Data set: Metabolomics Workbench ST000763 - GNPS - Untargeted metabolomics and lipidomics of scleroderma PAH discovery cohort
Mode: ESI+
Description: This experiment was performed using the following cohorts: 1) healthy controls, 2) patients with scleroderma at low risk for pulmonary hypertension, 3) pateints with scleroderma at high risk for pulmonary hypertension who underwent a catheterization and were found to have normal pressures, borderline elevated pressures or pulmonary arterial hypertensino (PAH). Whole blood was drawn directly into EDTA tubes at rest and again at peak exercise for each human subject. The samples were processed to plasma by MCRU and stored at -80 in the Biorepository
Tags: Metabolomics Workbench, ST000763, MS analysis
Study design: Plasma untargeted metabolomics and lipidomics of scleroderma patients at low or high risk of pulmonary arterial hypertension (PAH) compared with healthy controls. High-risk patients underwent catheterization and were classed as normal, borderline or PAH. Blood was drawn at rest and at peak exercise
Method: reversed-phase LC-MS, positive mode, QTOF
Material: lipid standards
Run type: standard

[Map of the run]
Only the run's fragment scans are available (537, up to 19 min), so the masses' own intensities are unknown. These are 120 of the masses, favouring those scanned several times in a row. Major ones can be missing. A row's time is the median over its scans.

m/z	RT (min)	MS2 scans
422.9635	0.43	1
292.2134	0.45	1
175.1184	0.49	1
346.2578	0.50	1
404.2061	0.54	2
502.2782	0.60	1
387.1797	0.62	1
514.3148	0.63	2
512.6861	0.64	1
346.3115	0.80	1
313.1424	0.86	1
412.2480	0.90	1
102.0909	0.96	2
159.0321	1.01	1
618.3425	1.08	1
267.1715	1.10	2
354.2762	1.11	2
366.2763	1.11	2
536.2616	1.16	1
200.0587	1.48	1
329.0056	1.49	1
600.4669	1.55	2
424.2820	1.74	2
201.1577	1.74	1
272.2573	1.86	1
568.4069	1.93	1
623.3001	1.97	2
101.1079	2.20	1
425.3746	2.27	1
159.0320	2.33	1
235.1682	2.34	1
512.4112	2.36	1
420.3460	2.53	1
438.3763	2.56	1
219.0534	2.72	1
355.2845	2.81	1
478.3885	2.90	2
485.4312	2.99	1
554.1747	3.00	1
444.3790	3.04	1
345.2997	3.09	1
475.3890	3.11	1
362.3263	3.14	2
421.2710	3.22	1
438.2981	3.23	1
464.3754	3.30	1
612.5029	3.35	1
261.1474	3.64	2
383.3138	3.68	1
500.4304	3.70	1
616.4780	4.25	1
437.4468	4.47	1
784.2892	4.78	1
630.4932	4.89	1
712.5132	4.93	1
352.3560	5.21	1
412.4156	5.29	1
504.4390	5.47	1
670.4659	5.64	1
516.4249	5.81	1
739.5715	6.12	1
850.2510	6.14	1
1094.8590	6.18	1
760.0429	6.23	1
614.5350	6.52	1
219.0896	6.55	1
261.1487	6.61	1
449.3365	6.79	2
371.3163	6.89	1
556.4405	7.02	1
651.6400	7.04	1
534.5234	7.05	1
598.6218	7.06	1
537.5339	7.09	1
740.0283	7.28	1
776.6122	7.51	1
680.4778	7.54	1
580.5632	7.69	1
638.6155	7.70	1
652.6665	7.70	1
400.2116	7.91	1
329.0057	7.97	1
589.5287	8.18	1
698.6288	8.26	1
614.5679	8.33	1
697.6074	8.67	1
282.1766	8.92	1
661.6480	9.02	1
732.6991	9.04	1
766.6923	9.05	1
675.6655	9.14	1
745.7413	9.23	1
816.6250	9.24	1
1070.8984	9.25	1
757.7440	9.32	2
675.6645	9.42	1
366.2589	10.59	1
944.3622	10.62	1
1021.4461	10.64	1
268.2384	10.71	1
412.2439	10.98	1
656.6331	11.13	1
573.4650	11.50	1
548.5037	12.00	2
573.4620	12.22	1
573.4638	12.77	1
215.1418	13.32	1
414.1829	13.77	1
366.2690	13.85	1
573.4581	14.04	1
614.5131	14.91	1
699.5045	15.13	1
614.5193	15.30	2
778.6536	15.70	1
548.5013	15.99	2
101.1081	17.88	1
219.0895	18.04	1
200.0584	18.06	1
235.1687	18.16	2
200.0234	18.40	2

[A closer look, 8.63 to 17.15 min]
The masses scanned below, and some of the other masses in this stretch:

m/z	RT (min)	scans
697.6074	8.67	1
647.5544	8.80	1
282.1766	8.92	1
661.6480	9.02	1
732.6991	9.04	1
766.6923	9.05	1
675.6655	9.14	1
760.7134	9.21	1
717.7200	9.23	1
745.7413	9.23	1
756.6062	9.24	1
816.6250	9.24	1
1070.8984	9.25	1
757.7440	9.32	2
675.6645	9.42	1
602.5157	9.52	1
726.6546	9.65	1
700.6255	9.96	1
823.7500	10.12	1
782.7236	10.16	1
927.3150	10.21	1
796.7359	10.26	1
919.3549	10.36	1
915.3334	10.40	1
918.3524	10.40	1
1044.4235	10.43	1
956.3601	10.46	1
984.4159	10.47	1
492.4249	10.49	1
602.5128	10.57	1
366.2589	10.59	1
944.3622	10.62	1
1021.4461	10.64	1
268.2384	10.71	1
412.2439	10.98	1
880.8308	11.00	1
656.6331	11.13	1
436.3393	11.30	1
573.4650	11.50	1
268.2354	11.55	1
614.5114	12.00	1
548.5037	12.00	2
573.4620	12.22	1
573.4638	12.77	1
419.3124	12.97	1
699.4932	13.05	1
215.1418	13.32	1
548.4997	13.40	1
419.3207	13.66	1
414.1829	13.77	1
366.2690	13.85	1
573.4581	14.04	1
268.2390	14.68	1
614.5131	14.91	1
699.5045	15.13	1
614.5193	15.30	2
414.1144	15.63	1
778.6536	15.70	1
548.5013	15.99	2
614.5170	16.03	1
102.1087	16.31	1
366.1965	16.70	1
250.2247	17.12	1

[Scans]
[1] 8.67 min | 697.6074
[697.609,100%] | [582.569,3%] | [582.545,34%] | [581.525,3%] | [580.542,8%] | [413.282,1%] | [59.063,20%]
Likely inorganic or metal-containing ion. (p = 0.80)

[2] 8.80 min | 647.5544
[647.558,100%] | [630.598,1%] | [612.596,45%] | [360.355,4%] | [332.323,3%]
Best ion formula, uncertain: C39H76NaO5+.

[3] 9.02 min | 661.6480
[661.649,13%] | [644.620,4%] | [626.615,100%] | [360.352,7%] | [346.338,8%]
Best ion formula, uncertain: C44H85O3+. This ion alone may not settle the call.

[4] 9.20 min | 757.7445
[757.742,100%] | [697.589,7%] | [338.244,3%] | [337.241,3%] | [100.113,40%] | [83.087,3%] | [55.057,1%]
By mass alone: 100.113 C6H14N+, 83.087 C6H11+. No formula scored well. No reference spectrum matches.

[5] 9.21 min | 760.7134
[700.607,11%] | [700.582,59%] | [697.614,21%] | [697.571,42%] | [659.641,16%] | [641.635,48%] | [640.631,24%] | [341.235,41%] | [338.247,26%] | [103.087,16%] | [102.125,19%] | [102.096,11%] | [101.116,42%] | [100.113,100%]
By mass alone: 103.087 C4H11N2O+, 100.113 C6H14N+. No formula scored well. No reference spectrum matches.

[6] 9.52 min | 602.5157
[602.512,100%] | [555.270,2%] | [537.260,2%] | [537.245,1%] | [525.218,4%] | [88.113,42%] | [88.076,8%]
Best ion formula, uncertain: C38H68NO4+. This scan alone may not settle the call. (p = 0.63).
Assigned peaks: 88.076 C4H10NO+ | 88.113 C5H14N+ | 602.512 C38H68NO4+ (precursor)
Chance of each structure for C38H67NO4 [M+H]+: CCCCCNC(=O)CCCCCCCCCCCCCOC1CC2(C)C(O)CCC2C2CCC3CC(=O)CCC3(C)C12 0.12 | none of these 0.88

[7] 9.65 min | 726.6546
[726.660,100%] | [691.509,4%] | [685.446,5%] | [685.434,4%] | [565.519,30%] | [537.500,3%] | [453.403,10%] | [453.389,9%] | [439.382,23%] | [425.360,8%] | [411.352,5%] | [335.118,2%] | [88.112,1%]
Best ion formula, uncertain: C44H88NO6+.
Assigned peaks: 425.360 C26H49O4+ | 439.382 C27H51O4+ | 565.519 C36H69O4+ | 726.660 C44H88NO6+ (precursor)

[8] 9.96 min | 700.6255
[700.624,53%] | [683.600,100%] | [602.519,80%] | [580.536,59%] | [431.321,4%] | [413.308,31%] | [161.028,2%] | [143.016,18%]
Ion formula C42H86NO4S+; adduct and structure open. This scan alone may not settle the call. (p = 0.91).
Assigned peaks: 143.016 C6H7O2S+ | 602.519 C35H72NO4S+ (loss of C7H14) | 683.600 C42H83O4S+ (loss of NH3) | 700.624 C42H86NO4S+ (precursor)

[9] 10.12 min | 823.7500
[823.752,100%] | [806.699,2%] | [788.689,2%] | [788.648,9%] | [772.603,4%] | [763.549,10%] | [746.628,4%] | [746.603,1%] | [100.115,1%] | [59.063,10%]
Ion formula C50H99N2O6+; adduct and structure open. This ion alone may not settle the call.

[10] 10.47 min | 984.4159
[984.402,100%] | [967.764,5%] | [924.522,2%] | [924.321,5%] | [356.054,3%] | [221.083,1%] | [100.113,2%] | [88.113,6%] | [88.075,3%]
By mass alone: 100.113 C6H14N+, 88.113 C5H14N+, 88.075 C4H10NO+. No formula scored well. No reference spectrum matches.

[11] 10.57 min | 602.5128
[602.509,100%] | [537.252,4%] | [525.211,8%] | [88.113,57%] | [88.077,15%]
By mass alone: 88.113 C5H14N+, 88.077 C4H10NO+. Tentative formulas, best first: C38H68NO4+ 0.54. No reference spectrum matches.

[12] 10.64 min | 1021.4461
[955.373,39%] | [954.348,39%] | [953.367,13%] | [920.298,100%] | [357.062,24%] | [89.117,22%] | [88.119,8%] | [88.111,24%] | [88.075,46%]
By mass alone: 88.111 C5H14N+, 88.075 C4H10NO+. No formula scored well. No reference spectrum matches.

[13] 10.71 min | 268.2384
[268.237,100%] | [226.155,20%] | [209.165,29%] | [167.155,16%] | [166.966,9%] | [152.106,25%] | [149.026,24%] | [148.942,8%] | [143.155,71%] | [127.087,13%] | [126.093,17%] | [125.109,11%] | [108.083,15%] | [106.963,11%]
Mass differences fit C3H9N to 209.165. By mass alone: 167.155 C10H19N2+, 143.155 C8H19N2+. Tentative formulas, best first: C15H30N3O+ 0.15. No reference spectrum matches.

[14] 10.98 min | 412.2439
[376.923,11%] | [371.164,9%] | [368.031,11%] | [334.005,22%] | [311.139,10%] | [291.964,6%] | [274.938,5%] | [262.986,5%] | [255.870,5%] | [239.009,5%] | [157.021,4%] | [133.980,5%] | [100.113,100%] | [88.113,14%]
By mass alone: 100.113 C6H14N+, 88.113 C5H14N+. No formula scored well. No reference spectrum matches.

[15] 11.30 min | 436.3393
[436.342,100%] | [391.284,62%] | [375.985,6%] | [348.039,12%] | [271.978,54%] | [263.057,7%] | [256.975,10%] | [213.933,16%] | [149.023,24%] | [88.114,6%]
Ion formula C26H46NO4+; adduct and structure open. This scan alone may not settle the call.

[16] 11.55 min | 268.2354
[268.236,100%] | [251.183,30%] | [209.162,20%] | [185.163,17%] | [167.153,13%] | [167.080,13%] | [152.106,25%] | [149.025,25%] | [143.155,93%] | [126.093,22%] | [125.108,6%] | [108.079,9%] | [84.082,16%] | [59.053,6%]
Mass differences fit C3H9N to 209.162. By mass alone: 143.155 C8H19N2+. No formula scored well. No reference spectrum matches.

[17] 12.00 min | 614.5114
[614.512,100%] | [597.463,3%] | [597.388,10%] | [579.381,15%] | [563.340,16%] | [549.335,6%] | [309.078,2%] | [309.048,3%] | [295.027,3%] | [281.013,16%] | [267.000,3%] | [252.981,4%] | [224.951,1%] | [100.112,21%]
By mass alone: 100.112 C6H14N+. No formula scored well. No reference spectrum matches.

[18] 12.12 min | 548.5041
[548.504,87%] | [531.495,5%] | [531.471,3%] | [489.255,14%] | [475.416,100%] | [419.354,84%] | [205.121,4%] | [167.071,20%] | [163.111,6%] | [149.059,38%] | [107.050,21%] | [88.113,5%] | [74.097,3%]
[M+NH4]+ of C35H62O3; probably Irganox 1076, CCCCCCCCCCCCCCCCCCOC(=O)CCc1cc(C(C)(C)C)c(O)c(C(C)(C)C)c1 or a near isomer. (p = 0.87). Likely class: Fatty Acyls.
Assigned peaks: 107.050 C7H7O+ | 149.059 C9H9O2+ | 163.111 C11H15O+ | 167.071 C9H11O3+ | 419.354 C27H47O3+ | 475.416 C31H55O3+ (loss of C4H11N) | 548.504 C35H66NO3+ (precursor)
Chance of each structure for C35H62O3 [M+NH4]+: Irganox 1076, CCCCCCCCCCCCCCCCCCOC(=O)CCc1cc(C(C)(C)C)c(O)c(C(C)(C)C)c1 0.45 | octadecyl 3-(2,3-ditert-butyl-4-hydroxyphenyl)propanoate, CCCCCCCCCCCCCCCCCCOC(=O)CCc1ccc(O)c(C(C)(C)C)c1C(C)(C)C 0.03 | none of these 0.52

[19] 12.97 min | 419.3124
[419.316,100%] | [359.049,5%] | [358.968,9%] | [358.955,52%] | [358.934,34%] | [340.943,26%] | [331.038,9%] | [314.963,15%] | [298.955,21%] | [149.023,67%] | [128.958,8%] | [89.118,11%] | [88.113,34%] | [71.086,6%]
Best ion formula, uncertain: C26H43O4+. This scan alone may not settle the call.

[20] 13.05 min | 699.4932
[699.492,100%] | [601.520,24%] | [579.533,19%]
Likely formula C37H73O8P ([M+Na]+, ion C37H73NaO8P+). (p = 0.99). Likely class: Glycerophospholipids.
Assigned peaks: 579.533 C35H72NaO4+ | 601.520 C37H70NaO4+ (loss of H3PO4) | 699.492 C37H73NaO8P+ (precursor)

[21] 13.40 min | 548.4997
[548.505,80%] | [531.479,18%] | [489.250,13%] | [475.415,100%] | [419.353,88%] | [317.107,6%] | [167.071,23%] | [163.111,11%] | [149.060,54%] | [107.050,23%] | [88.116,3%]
[M+NH4]+ of C35H62O3; probably Irganox 1076, CCCCCCCCCCCCCCCCCCOC(=O)CCc1cc(C(C)(C)C)c(O)c(C(C)(C)C)c1 or a near isomer. (p = 0.87). Likely class: Fatty Acyls.
Assigned peaks: 107.050 C7H7O+ | 149.060 C9H9O2+ | 163.111 C11H15O+ | 167.071 C9H11O3+ | 419.353 C27H47O3+ | 475.415 C31H55O3+ (loss of C4H11N) | 531.479 C35H63O3+ (loss of NH3) | 548.505 C35H66NO3+ (precursor)
Chance of each structure for C35H62O3 [M+NH4]+: Irganox 1076, CCCCCCCCCCCCCCCCCCOC(=O)CCc1cc(C(C)(C)C)c(O)c(C(C)(C)C)c1 0.45 | octadecyl 3-(2,3-ditert-butyl-4-hydroxyphenyl)propanoate, CCCCCCCCCCCCCCCCCCOC(=O)CCc1ccc(O)c(C(C)(C)C)c1C(C)(C)C 0.03 | none of these 0.52

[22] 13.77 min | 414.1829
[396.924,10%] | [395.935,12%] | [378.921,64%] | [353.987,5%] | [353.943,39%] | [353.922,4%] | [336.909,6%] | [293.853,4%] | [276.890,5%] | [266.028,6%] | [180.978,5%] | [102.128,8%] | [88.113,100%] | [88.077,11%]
By mass alone: 102.128 C6H16N+, 88.113 C5H14N+. No formula scored well. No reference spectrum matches.

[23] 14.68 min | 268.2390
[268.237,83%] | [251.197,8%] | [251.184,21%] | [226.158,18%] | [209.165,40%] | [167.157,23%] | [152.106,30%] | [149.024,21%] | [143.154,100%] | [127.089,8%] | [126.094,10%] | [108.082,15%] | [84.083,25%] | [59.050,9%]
Mass differences fit C3H9N to 209.165. By mass alone: 143.154 C8H19N2+, 59.050 C3H7O+. No formula scored well. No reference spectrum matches.

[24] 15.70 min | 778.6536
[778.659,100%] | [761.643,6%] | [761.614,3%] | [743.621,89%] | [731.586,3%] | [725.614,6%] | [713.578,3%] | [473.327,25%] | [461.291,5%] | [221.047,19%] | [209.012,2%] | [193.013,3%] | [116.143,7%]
Mass differences fit H2O + NH3 to 743.621. By mass alone: 116.143 C7H18N+. No formula scored well. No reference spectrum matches.

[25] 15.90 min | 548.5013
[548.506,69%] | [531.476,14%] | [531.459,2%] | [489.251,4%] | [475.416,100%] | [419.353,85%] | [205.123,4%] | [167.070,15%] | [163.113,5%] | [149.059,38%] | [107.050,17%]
[M+NH4]+ of C35H62O3; probably Irganox 1076, CCCCCCCCCCCCCCCCCCOC(=O)CCc1cc(C(C)(C)C)c(O)c(C(C)(C)C)c1 or a near isomer. (p = 0.87). Likely class: Fatty Acyls.
Assigned peaks: 107.050 C7H7O+ | 149.059 C9H9O2+ | 163.113 C11H15O+ | 167.070 C9H11O3+ | 419.353 C27H47O3+ | 475.416 C31H55O3+ (loss of C4H11N) | 531.476 C35H63O3+ (loss of NH3) | 548.506 C35H66NO3+ (precursor)
Chance of each structure for C35H62O3 [M+NH4]+: Irganox 1076, CCCCCCCCCCCCCCCCCCOC(=O)CCc1cc(C(C)(C)C)c(O)c(C(C)(C)C)c1 0.45 | octadecyl 3-(2,3-ditert-butyl-4-hydroxyphenyl)propanoate, CCCCCCCCCCCCCCCCCCOC(=O)CCc1ccc(O)c(C(C)(C)C)c1C(C)(C)C 0.03 | none of these 0.52

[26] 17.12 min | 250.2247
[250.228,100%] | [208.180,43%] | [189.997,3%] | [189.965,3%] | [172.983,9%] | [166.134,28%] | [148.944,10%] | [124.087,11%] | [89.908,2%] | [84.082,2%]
Best ion formula, uncertain: C15H28N3+. (p = 0.73).
Assigned peaks: 84.082 C5H10N+ | 124.087 C6H10N3+ | 166.134 C9H16N3+ (loss of C6H12) | 208.180 C12H22N3+ (loss of C3H6) | 250.228 C15H28N3+ (precursor)

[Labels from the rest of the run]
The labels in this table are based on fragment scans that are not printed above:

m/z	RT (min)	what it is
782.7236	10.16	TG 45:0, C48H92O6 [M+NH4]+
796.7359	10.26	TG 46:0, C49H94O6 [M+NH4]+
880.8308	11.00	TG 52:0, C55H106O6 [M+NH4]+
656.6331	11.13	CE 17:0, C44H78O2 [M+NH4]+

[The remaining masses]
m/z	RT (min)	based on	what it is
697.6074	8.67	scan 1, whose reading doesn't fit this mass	unknown
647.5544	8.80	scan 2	tentatively C39H76NaO5+
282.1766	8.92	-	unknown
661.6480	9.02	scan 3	tentatively C44H85O3+
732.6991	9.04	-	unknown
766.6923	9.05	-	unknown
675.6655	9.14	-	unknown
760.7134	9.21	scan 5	unknown
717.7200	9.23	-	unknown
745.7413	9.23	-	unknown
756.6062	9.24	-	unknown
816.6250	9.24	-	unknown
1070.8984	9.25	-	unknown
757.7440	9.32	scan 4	unknown
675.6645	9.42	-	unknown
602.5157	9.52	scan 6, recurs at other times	tentatively C38H68NO4+ (perhaps background, or a peak's tail)
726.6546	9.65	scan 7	tentatively C44H88NO6+
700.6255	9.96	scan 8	probably C42H86NO4S+
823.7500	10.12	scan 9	probably C50H99N2O6+
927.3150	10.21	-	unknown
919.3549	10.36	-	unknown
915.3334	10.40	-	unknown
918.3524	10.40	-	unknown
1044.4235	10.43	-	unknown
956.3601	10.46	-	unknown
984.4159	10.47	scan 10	unknown
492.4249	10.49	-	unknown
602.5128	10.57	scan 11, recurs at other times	unknown (perhaps background, or a peak's tail)
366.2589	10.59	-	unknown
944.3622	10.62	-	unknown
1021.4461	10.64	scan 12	unknown
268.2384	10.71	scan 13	unknown
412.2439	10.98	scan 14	unknown
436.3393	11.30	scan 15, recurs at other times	probably C26H46NO4+ (perhaps background, or a peak's tail)
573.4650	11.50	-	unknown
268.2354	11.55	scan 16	unknown
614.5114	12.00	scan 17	unknown
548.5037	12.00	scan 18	likely Irganox 1076 or an isomer, C35H62O3 [M+NH4]+, usually a lab contaminant
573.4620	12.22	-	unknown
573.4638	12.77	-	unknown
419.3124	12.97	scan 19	tentatively C26H43O4+
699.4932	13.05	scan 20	probably C37H73O8P [M+Na]+
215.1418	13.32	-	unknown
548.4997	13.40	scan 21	likely Irganox 1076 or an isomer, C35H62O3 [M+NH4]+, usually a lab contaminant
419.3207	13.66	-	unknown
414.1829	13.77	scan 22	unknown
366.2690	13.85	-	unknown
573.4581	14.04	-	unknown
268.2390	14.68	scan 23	unknown
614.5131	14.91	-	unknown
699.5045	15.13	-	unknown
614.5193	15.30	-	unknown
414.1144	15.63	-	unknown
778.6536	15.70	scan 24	unknown
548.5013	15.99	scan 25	likely Irganox 1076 or an isomer, C35H62O3 [M+NH4]+, usually a lab contaminant
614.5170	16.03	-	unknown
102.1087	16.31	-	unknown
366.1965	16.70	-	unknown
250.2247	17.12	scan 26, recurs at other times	tentatively C15H28N3+ (perhaps background, or a peak's tail)